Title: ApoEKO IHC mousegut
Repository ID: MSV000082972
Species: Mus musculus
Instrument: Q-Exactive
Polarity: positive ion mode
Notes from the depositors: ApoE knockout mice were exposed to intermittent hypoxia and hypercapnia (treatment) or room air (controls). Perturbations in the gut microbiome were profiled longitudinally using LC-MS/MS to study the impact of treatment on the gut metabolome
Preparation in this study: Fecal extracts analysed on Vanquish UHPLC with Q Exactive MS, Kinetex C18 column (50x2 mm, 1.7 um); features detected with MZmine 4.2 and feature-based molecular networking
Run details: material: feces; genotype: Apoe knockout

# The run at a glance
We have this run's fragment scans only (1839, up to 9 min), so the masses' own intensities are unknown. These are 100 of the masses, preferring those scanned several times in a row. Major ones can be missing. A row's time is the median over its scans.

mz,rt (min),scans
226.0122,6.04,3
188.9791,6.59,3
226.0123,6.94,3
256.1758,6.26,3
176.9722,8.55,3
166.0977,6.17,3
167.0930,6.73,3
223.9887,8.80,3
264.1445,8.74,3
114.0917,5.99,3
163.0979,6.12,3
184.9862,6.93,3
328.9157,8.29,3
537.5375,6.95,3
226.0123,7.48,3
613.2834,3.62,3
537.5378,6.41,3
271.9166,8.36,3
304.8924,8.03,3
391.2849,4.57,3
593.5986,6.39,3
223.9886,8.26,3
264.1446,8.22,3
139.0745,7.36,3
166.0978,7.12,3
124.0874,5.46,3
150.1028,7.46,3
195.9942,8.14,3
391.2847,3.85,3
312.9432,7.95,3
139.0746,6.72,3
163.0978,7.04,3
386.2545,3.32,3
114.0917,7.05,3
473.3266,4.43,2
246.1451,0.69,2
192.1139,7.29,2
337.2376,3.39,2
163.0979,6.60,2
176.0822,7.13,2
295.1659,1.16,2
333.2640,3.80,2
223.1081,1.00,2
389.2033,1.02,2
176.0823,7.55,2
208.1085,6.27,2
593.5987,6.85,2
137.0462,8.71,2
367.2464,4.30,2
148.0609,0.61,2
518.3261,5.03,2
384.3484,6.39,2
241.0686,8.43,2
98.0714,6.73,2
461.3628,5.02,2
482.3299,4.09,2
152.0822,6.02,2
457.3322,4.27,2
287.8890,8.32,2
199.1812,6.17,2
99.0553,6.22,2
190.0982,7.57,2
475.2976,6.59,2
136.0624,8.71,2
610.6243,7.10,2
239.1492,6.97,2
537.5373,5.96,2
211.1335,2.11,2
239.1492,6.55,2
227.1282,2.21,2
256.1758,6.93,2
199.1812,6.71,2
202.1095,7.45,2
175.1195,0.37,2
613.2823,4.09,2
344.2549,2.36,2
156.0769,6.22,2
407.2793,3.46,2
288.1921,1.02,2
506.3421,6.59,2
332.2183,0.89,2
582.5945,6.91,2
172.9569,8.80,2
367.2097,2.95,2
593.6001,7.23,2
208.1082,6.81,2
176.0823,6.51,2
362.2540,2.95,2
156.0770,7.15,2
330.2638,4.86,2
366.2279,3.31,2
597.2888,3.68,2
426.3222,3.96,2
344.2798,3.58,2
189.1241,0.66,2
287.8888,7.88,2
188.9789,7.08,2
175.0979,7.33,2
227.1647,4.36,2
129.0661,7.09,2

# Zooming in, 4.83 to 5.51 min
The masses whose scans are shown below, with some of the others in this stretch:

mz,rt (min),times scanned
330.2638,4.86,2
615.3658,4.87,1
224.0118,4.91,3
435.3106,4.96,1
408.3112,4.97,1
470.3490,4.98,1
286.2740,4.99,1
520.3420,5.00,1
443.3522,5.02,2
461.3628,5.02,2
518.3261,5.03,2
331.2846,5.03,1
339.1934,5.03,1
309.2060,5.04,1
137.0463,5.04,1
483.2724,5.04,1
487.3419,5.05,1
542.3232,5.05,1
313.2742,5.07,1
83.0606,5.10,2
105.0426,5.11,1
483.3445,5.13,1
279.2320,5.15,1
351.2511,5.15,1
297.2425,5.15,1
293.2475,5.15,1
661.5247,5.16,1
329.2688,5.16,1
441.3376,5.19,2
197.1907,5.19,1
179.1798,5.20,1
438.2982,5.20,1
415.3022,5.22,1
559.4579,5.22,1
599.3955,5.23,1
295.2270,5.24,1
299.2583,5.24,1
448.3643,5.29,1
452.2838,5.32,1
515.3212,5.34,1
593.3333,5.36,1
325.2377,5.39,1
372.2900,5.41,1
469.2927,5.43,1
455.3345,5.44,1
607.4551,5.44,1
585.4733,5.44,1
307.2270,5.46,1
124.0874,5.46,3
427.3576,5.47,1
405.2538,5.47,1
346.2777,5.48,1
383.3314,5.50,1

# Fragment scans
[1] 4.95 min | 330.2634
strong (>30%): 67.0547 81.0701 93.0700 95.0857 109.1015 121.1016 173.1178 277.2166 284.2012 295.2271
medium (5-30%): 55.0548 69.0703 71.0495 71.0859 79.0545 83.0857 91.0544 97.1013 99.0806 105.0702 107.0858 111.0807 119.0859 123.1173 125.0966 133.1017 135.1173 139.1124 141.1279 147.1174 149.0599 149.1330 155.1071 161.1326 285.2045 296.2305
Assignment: Likely formula C18H32O4 ([M+NH4]+, ion C18H36NO4+). Confidence 0.96.
Peaks:
55.0548 = C4H7+
67.0547 = C5H7+
69.0703 = C5H9+
71.0495 = C4H7O+
71.0859 = C5H11+
79.0545 = C6H7+
81.0701 = C6H9+
83.0857 = C6H11+
91.0544 = C7H7+
93.0700 = C7H9+
95.0857 = C7H11+
97.1013 = C7H13+
99.0806 = C6H11O+
105.0702 = C8H9+
107.0858 = C8H11+
109.1015 = C8H13+
111.0807 = C7H11O+
119.0859 = C9H11+
121.1016 = C9H13+
123.1173 = C9H15+
125.0966 = C8H13O+
133.1017 = C10H13+
135.1173 = C10H15+
139.1124 = C9H15O+
141.1279 = C9H17O+
147.1174 = C11H15+
149.0599 = C9H9O2+
149.1330 = C11H17+
155.1071 = C9H15O2+
161.1326 = C12H17+
173.1178 = C9H17O3+
277.2166 = C18H29O2+ (2 H2O + NH3 lost)
295.2271 = C18H31O3+ (H2O + NH3 lost)

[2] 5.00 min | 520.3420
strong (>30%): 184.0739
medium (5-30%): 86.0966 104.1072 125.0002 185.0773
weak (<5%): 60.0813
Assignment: [M+H]+ of LPC 18:2, C26H50NO7P (rule-based lipid annotation). Double-bond position and branching are not determined.
Peaks:
86.0966 = C5H12N+
104.1072 = C5H14NO+
125.0002 = C2H6O4P+
184.0739 = C5H15NO4P+

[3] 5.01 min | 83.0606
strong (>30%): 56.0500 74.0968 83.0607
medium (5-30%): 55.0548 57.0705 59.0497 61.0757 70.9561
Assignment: Tentatively Fomepizole, Cc1cn[nH]c1 (C4H6N2, [M+H]+).

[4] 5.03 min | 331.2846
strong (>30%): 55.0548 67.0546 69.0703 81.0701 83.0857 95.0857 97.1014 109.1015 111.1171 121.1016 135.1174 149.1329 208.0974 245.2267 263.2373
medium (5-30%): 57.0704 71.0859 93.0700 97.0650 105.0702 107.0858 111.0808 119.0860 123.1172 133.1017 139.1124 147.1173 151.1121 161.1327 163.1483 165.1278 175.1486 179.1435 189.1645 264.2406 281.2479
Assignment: Likely formula C19H38O4 ([M+H]+, ion C19H39O4+). Confidence 1.00. Class: Fatty Acyls.
Peaks:
55.0548 = C4H7+
57.0704 = C4H9+
67.0546 = C5H7+
69.0703 = C5H9+
71.0859 = C5H11+
81.0701 = C6H9+
83.0857 = C6H11+
93.0700 = C7H9+
95.0857 = C7H11+
97.0650 = C6H9O+
97.1014 = C7H13+
105.0702 = C8H9+
107.0858 = C8H11+
109.1015 = C8H13+
111.0808 = C7H11O+
111.1171 = C8H15+
119.0860 = C9H11+
121.1016 = C9H13+
123.1172 = C9H15+
133.1017 = C10H13+
135.1174 = C10H15+
139.1124 = C9H15O+
147.1173 = C11H15+
149.1329 = C11H17+
151.1121 = C10H15O+
161.1327 = C12H17+
163.1483 = C12H19+
165.1278 = C11H17O+
175.1486 = C13H19+
179.1435 = C12H19O+
245.2267 = C18H29+
263.2373 = C18H31O+
281.2479 = C18H33O2+
Structure candidates for C19H38O4 [M+H]+, most likely first:
methyl 9,18-dihydroxyoctadecanoate, COC(=O)CCCCCCCC(O)CCCCCCCCCO (0.18)
methyl 10,18-dihydroxyoctadecanoate, COC(=O)CCCCCCCCC(O)CCCCCCCCO (0.16)
methyl 9,10-dihydroxyoctadecanoate, CCCCCCCCC(O)C(O)CCCCCCCC(=O)OC (0.04)
none of these (0.62)

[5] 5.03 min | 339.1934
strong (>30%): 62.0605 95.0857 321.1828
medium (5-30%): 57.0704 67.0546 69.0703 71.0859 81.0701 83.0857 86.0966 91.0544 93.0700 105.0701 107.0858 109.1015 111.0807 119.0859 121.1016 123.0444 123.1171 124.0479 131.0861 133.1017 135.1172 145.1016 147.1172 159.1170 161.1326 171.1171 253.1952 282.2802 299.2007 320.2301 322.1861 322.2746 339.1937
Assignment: Mass differences fit H2O to 321.1828. By mass alone: 171.1171 C13H15+, 161.1326 C12H17+, 159.1170 C12H15+, 147.1172 C11H15+, 145.1016 C11H13+, 135.1172 C10H15+, 133.1017 C10H13+, 131.0861 C10H11+, 123.1171 C9H15+, 123.0444 C7H7O2+, 121.1016 C9H13+, 119.0859 C9H11+, 111.0807 C7H11O+, 109.1015 C8H13+, 107.0858 C8H11+, 105.0701 C8H9+, 95.0857 C7H11+, 93.0700 C7H9+, 91.0544 C7H7+, 86.0966 C5H12N+, 83.0857 C6H11+, 81.0701 C6H9+, 71.0859 C5H11+, 69.0703 C5H9+, 67.0546 C5H7+, 62.0605 C2H8NO+, 57.0704 C4H9+. Often a marker: 86.0966 (leucine or isoleucine immonium); isomers are possible. Formula: undetermined. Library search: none.

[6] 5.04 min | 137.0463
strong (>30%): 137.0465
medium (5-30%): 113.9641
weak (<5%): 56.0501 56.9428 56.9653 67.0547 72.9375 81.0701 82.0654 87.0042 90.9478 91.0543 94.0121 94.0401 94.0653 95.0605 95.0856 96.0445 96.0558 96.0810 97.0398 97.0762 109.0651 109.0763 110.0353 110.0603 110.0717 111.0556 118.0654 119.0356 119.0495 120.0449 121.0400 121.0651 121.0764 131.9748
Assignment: Tentative composition C5H5N4O+. This scan alone may not settle the call.

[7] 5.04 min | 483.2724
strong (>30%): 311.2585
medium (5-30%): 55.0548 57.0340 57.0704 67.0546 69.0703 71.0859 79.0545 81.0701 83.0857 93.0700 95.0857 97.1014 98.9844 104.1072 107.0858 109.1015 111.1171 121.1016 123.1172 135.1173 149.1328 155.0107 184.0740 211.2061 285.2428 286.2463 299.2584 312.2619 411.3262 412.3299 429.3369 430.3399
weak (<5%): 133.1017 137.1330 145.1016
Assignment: Likely formula C22H43O9P ([M+H]+, ion C22H44O9P+). Confidence 0.98. Class: Glycerophospholipids.
Peaks:
55.0548 = C4H7+
57.0340 = C3H5O+
57.0704 = C4H9+
67.0546 = C5H7+
69.0703 = C5H9+
71.0859 = C5H11+
79.0545 = C6H7+
81.0701 = C6H9+
83.0857 = C6H11+
93.0700 = C7H9+
95.0857 = C7H11+
97.1014 = C7H13+
98.9844 = H4O4P+
107.0858 = C8H11+
109.1015 = C8H13+
111.1171 = C8H15+
121.1016 = C9H13+
123.1172 = C9H15+
133.1017 = C10H13+
135.1173 = C10H15+
137.1330 = C10H17+
145.1016 = C11H13+
149.1328 = C11H17+
155.0107 = C3H8O5P+
211.2061 = C14H27O+
285.2428 = C17H33O3+
299.2584 = C18H35O3+
311.2585 = C19H35O3+

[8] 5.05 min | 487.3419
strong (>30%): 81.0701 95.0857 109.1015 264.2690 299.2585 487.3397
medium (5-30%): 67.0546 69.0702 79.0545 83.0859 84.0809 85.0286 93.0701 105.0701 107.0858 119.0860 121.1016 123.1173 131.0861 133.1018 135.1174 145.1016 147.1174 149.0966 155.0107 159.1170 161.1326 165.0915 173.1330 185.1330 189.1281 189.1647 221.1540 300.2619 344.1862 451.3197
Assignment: By mass alone: 173.1330 C13H17+, 161.1326 C12H17+, 159.1170 C12H15+, 149.0966 C10H13O+, 147.1174 C11H15+, 145.1016 C11H13+, 135.1174 C10H15+, 133.1018 C10H13+, 131.0861 C10H11+, 123.1173 C9H15+, 121.1016 C9H13+, 119.0860 C9H11+, 109.1015 C8H13+, 107.0858 C8H11+, 105.0701 C8H9+, 95.0857 C7H11+, 93.0701 C7H9+, 85.0286 C4H5O2+, 84.0809 C5H10N+, 83.0859 C6H11+, 81.0701 C6H9+, 79.0545 C6H7+, 69.0702 C5H9+, 67.0546 C5H7+. Formula: undetermined. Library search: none.

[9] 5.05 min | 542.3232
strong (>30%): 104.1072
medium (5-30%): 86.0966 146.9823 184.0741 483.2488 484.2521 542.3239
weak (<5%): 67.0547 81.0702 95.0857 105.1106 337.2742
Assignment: Appears at about the same time as scan 2, and together they fit one molecule, C26H50NO7P, as [M+H]+ there and [M+Na]+ here. That would make the ion C26H50NNaO7P+.
Peaks:
86.0966 = C5H12N+
104.1072 = C5H14NO+
146.9823 = C2H5NaO4P+
483.2488 = C23H41NaO7P+ (C3H9N lost)
542.3239 = precursor

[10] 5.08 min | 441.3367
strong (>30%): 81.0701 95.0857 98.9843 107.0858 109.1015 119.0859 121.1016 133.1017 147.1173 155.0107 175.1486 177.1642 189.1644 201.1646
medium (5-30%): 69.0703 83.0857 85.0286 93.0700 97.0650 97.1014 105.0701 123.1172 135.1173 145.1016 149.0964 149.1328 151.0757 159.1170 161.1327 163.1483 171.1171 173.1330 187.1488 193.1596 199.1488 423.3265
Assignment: Tentative composition C29H45O3+. This scan alone may not settle the call. Confidence 0.82.
Peaks:
69.0703 = C5H9+
81.0701 = C6H9+
83.0857 = C6H11+
85.0286 = C4H5O2+
93.0700 = C7H9+
95.0857 = C7H11+
97.0650 = C6H9O+
97.1014 = C7H13+
105.0701 = C8H9+
107.0858 = C8H11+
109.1015 = C8H13+
119.0859 = C9H11+
121.1016 = C9H13+
123.1172 = C9H15+
133.1017 = C10H13+
135.1173 = C10H15+
145.1016 = C11H13+
147.1173 = C11H15+
149.0964 = C10H13O+
149.1328 = C11H17+
151.0757 = C9H11O2+
159.1170 = C12H15+
161.1327 = C12H17+
163.1483 = C12H19+
171.1171 = C13H15+
173.1330 = C13H17+
175.1486 = C13H19+
177.1642 = C13H21+
187.1488 = C14H19+
189.1644 = C14H21+
193.1596 = C13H21O+
199.1488 = C15H19+
201.1646 = C15H21+
423.3265 = C29H43O2+ (H2O lost)

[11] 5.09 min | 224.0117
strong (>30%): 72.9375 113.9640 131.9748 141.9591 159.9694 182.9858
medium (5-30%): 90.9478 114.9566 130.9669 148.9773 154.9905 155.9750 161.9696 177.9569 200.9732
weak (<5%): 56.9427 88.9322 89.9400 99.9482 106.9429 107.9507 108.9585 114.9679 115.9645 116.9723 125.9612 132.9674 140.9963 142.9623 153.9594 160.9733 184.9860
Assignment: Likely inorganic or metal-containing ion. Confidence 0.80.

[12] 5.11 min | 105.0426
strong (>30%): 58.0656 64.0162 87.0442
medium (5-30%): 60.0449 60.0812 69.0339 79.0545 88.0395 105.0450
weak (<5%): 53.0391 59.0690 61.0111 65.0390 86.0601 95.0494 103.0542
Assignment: Composition C4H6N2Na+; not identified further. Another ion of the same compound would help confirm this.

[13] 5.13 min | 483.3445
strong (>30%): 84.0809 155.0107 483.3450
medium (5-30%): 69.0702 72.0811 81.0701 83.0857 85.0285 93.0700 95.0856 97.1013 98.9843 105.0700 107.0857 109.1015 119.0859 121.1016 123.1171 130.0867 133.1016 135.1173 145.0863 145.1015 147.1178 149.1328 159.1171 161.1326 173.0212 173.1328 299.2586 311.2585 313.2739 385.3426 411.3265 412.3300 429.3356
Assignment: By mass alone: 173.1328 C13H17+, 161.1326 C12H17+, 159.1171 C12H15+, 149.1328 C11H17+, 147.1178 C11H15+, 145.1015 C11H13+, 145.0863 C7H13O3+, 135.1173 C10H15+, 133.1016 C10H13+, 130.0867 C6H12NO2+, 123.1171 C9H15+, 121.1016 C9H13+, 119.0859 C9H11+, 109.1015 C8H13+, 107.0857 C8H11+, 105.0700 C8H9+, 97.1013 C7H13+, 95.0856 C7H11+, 93.0700 C7H9+, 85.0285 C4H5O2+, 84.0809 C5H10N+, 83.0857 C6H11+, 81.0701 C6H9+, 72.0811 C4H10N+, 69.0702 C5H9+. Often a marker: 84.0809 (lysine or pipecolate immonium); isomers are possible. Formula: undetermined. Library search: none.

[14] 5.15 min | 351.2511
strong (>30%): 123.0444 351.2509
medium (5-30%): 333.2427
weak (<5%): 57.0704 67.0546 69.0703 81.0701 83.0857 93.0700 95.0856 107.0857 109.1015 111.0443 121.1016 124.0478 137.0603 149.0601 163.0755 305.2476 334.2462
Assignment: Likely formula C19H36O4 ([M+Na]+, ion C19H36NaO4+). Another ion of the same compound would help confirm this. Confidence 0.88.
Peaks:
81.0701 = C6H9+
95.0856 = C7H11+
109.1015 = C8H13+
123.0444 = C7H7O2+
351.2509 = precursor

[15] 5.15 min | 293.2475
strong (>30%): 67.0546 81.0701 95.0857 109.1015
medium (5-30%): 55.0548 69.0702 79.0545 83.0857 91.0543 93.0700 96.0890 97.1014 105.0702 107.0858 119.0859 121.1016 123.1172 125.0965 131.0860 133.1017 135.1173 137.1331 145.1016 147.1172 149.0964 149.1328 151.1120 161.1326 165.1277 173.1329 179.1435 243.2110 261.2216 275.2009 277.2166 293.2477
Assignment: Tentatively the lipid FA 18:3 methyl ester (C19H32O2, [M+H]+). Confidence 0.83.
Peaks:
55.0548 = C4H7+
67.0546 = C5H7+
69.0702 = C5H9+
79.0545 = C6H7+
81.0701 = C6H9+
83.0857 = C6H11+
91.0543 = C7H7+
93.0700 = C7H9+
95.0857 = C7H11+
97.1014 = C7H13+
105.0702 = C8H9+
107.0858 = C8H11+
109.1015 = C8H13+
119.0859 = C9H11+
121.1016 = C9H13+
123.1172 = C9H15+
125.0965 = C8H13O+
131.0860 = C10H11+
133.1017 = C10H13+
135.1173 = C10H15+
137.1331 = C10H17+
145.1016 = C11H13+
147.1172 = C11H15+
149.0964 = C10H13O+
149.1328 = C11H17+
151.1120 = C10H15O+
161.1326 = C12H17+
165.1277 = C11H17O+
179.1435 = C12H19O+
243.2110 = C18H27+
261.2216 = C18H29O+ (CH4O lost)
277.2166 = C18H29O2+ (CH4 lost)
293.2477 = precursor

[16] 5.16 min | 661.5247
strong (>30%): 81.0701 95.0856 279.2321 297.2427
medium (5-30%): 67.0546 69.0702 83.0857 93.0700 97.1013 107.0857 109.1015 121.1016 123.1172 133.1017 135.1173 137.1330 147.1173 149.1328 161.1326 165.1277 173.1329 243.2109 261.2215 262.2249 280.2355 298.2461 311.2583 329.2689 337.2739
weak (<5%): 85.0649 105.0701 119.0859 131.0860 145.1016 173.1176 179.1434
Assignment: Ranked ion formulas (unconfirmed): C37H73O9+, score 0.75. Top candidate: [M+H]+ of C37H72O9. Assuming C37H73O9+: assigned ions: 337.2739 C21H37O3+, 329.2689 C19H37O4+, 311.2583 C19H35O3+, 297.2427 C18H33O3+, 279.2321 C18H31O2+, 261.2215 C18H29O+, 243.2109 C18H27+, 179.1434 C12H19O+, 173.1329 C13H17+, 165.1277 C11H17O+, 161.1326 C12H17+, 149.1328 C11H17+, 147.1173 C11H15+, 145.1016 C11H13+, 137.1330 C10H17+, 135.1173 C10H15+, 133.1017 C10H13+, 123.1172 C9H15+, 121.1016 C9H13+, 119.0859 C9H11+, 109.1015 C8H13+, 107.0857 C8H11+, 97.1013 C7H13+, 95.0856 C7H11+, 93.0700 C7H9+, 83.0857 C6H11+, 81.0701 C6H9+, 69.0702 C5H9+, 67.0546 C5H7+. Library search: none.

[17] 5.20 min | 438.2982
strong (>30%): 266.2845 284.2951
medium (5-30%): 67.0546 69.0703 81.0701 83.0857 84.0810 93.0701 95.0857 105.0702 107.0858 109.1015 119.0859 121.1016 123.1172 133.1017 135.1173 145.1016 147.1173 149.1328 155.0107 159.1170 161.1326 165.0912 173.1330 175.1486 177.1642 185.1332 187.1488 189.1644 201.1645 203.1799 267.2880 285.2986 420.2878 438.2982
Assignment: Likely the lipid LPE O-16:1 (C21H44NO6P, [M+H]+). Confidence 0.88.
Peaks:
67.0546 = C5H7+
69.0703 = C5H9+
81.0701 = C6H9+
83.0857 = C6H11+
84.0810 = C5H10N+
93.0701 = C7H9+
95.0857 = C7H11+
105.0702 = C8H9+
107.0858 = C8H11+
109.1015 = C8H13+
119.0859 = C9H11+
121.1016 = C9H13+
123.1172 = C9H15+
133.1017 = C10H13+
135.1173 = C10H15+
145.1016 = C11H13+
147.1173 = C11H15+
149.1328 = C11H17+
155.0107 = C3H8O5P+
159.1170 = C12H15+
161.1326 = C12H17+
165.0912 = C10H13O2+
173.1330 = C13H17+
175.1486 = C13H19+
177.1642 = C13H21+
185.1332 = C14H17+
187.1488 = C14H19+
189.1644 = C14H21+
201.1645 = C15H21+
203.1799 = C15H23+
266.2845 = C18H36N+
284.2951 = C18H38NO+
420.2878 = C21H43NO5P+ (H2O lost)
438.2982 = precursor

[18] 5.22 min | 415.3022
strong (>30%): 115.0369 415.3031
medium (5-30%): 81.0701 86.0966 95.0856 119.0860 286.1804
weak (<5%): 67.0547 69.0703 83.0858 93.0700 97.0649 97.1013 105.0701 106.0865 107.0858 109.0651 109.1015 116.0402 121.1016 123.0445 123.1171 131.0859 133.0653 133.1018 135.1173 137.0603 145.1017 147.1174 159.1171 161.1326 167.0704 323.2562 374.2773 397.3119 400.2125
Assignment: By mass alone: 147.1174 C11H15+, 137.0603 C8H9O2+, 135.1173 C10H15+, 133.1018 C10H13+, 123.1171 C9H15+, 121.1016 C9H13+, 119.0860 C9H11+, 109.1015 C8H13+, 109.0651 C7H9O+, 107.0858 C8H11+, 106.0865 C4H12NO2+, 97.0649 C6H9O+, 95.0856 C7H11+, 93.0700 C7H9+, 86.0966 C5H12N+, 83.0858 C6H11+, 81.0701 C6H9+, 69.0703 C5H9+. Formula: undetermined. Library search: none.

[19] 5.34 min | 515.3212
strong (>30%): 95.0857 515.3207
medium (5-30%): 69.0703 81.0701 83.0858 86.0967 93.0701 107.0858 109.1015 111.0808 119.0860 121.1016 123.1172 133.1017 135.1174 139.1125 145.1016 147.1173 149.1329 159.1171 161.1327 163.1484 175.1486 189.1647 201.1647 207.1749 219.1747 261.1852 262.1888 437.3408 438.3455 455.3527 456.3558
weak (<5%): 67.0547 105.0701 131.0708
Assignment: By mass alone: 163.1484 C12H19+, 161.1327 C12H17+, 159.1171 C12H15+, 149.1329 C11H17+, 147.1173 C11H15+, 145.1016 C11H13+, 139.1125 C9H15O+, 135.1174 C10H15+, 133.1017 C10H13+, 131.0708 C6H11O3+, 123.1172 C9H15+, 121.1016 C9H13+, 119.0860 C9H11+, 111.0808 C7H11O+, 109.1015 C8H13+, 107.0858 C8H11+, 105.0701 C8H9+, 95.0857 C7H11+, 93.0701 C7H9+, 86.0967 C5H12N+, 83.0858 C6H11+, 81.0701 C6H9+, 69.0703 C5H9+, 67.0547 C5H7+. Often a marker: 86.0967 (leucine or isoleucine immonium); isomers are possible. Formula: undetermined. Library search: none.

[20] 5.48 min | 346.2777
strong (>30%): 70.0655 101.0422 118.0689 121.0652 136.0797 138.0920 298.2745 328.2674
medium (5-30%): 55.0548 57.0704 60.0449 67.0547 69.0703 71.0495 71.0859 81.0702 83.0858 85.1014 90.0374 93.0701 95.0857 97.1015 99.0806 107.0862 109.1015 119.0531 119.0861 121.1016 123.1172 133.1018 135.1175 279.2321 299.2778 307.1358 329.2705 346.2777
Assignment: Likely formula C19H39NO2S ([M+H]+, ion C19H40NO2S+). Confidence 0.88.
Peaks:
55.0548 = C4H7+
57.0704 = C4H9+
60.0449 = C2H6NO+
67.0547 = C5H7+
69.0703 = C5H9+
70.0655 = C4H8N+
71.0495 = C4H7O+
71.0859 = C5H11+
81.0702 = C6H9+
83.0858 = C6H11+
85.1014 = C6H13+
90.0374 = C3H8NS+
93.0701 = C7H9+
95.0857 = C7H11+
97.1015 = C7H13+
99.0806 = C6H11O+
101.0422 = C5H9S+
107.0862 = C8H11+
109.1015 = C8H13+
118.0689 = C5H12NS+
119.0531 = C5H11OS+
119.0861 = C9H11+
121.0652 = C8H9O+
121.1016 = C9H13+
123.1172 = C9H15+
133.1018 = C10H13+
135.1175 = C10H15+
136.0797 = C5H14NOS+
138.0920 = C8H12NO+
298.2745 = C18H36NO2+ (CH4S lost)
328.2674 = C19H38NOS+ (H2O lost)
346.2777 = precursor

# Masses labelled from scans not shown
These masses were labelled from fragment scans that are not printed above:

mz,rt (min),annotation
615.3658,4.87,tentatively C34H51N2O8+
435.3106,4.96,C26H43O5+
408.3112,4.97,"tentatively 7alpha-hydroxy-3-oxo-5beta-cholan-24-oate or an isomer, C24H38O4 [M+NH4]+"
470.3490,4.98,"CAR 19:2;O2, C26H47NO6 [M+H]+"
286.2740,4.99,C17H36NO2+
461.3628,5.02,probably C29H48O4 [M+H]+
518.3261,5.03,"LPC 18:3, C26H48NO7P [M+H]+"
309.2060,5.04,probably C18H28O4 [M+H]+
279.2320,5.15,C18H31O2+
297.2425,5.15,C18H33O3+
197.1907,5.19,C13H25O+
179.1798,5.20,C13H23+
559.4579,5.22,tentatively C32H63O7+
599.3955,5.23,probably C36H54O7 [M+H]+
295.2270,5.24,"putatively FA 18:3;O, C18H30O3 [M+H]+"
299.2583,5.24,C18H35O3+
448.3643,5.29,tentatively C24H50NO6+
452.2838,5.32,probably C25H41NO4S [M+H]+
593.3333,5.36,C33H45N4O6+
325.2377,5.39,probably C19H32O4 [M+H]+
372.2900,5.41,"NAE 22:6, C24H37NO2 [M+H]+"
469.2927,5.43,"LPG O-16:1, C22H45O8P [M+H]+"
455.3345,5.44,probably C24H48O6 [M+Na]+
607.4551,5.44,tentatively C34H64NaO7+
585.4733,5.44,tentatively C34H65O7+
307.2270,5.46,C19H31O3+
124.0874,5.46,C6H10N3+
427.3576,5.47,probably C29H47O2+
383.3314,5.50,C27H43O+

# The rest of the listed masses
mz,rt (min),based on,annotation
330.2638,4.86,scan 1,probably C18H32O4 [M+NH4]+
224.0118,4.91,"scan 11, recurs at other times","probably an inorganic or metal-containing ion (perhaps background, or a peak's tail)"
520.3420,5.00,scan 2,"LPC 18:2, C26H50NO7P [M+H]+"
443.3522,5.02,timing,probably [M+H-H2O]+ of the molecule that gives 461.3628 (C29H48O4)
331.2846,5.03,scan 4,probably C19H38O4 [M+H]+
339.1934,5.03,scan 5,not assigned
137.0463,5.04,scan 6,tentatively C5H5N4O+
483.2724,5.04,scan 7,probably C22H43O9P [M+H]+
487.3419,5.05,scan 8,not assigned
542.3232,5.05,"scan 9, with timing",probably [M+Na]+ of the molecule that gives 520.3420 (LPC 18:2)
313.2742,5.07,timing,probably [M+H-H2O]+ of the molecule that gives 331.2846 (C19H38O4)
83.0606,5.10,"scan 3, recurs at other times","tentatively Fomepizole, C4H6N2 [M+H]+ (perhaps background, or a peak's tail)"
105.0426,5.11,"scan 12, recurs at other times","probably C4H6N2Na+ (perhaps background, or a peak's tail)"
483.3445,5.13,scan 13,not assigned
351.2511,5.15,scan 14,probably C19H36O4 [M+Na]+
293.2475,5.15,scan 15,"tentatively FA 18:3 methyl ester, C19H32O2 [M+H]+"
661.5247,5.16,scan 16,not assigned
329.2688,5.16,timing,probably [M+H]+ of the molecule that gives 351.2511 (C19H36O4)
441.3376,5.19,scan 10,tentatively C29H45O3+
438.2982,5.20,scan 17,"likely LPE O-16:1, C21H44NO6P [M+H]+"
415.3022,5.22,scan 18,not assigned
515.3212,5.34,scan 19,not assigned
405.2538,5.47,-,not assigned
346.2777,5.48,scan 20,probably C19H39NO2S [M+H]+

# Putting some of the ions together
- At 5.00 min, 2 masses probably come from one molecule, LPC 18:2 (C26H50NO7P): 520.3420 [M+H]+ and 542.3232 [M+Na]+.
- At 5.02 min, 2 masses probably come from one molecule, C29H48O4: 461.3628 [M+H]+ and 443.3522 [M+H-H2O]+.
- At 5.03 min, 2 masses probably come from one molecule, C19H38O4: 331.2846 [M+H]+ and 313.2742 [M+H-H2O]+.
- At 5.15 min, 2 masses probably come from one molecule, C19H36O4: 351.2511 [M+Na]+ and 329.2688 [M+H]+.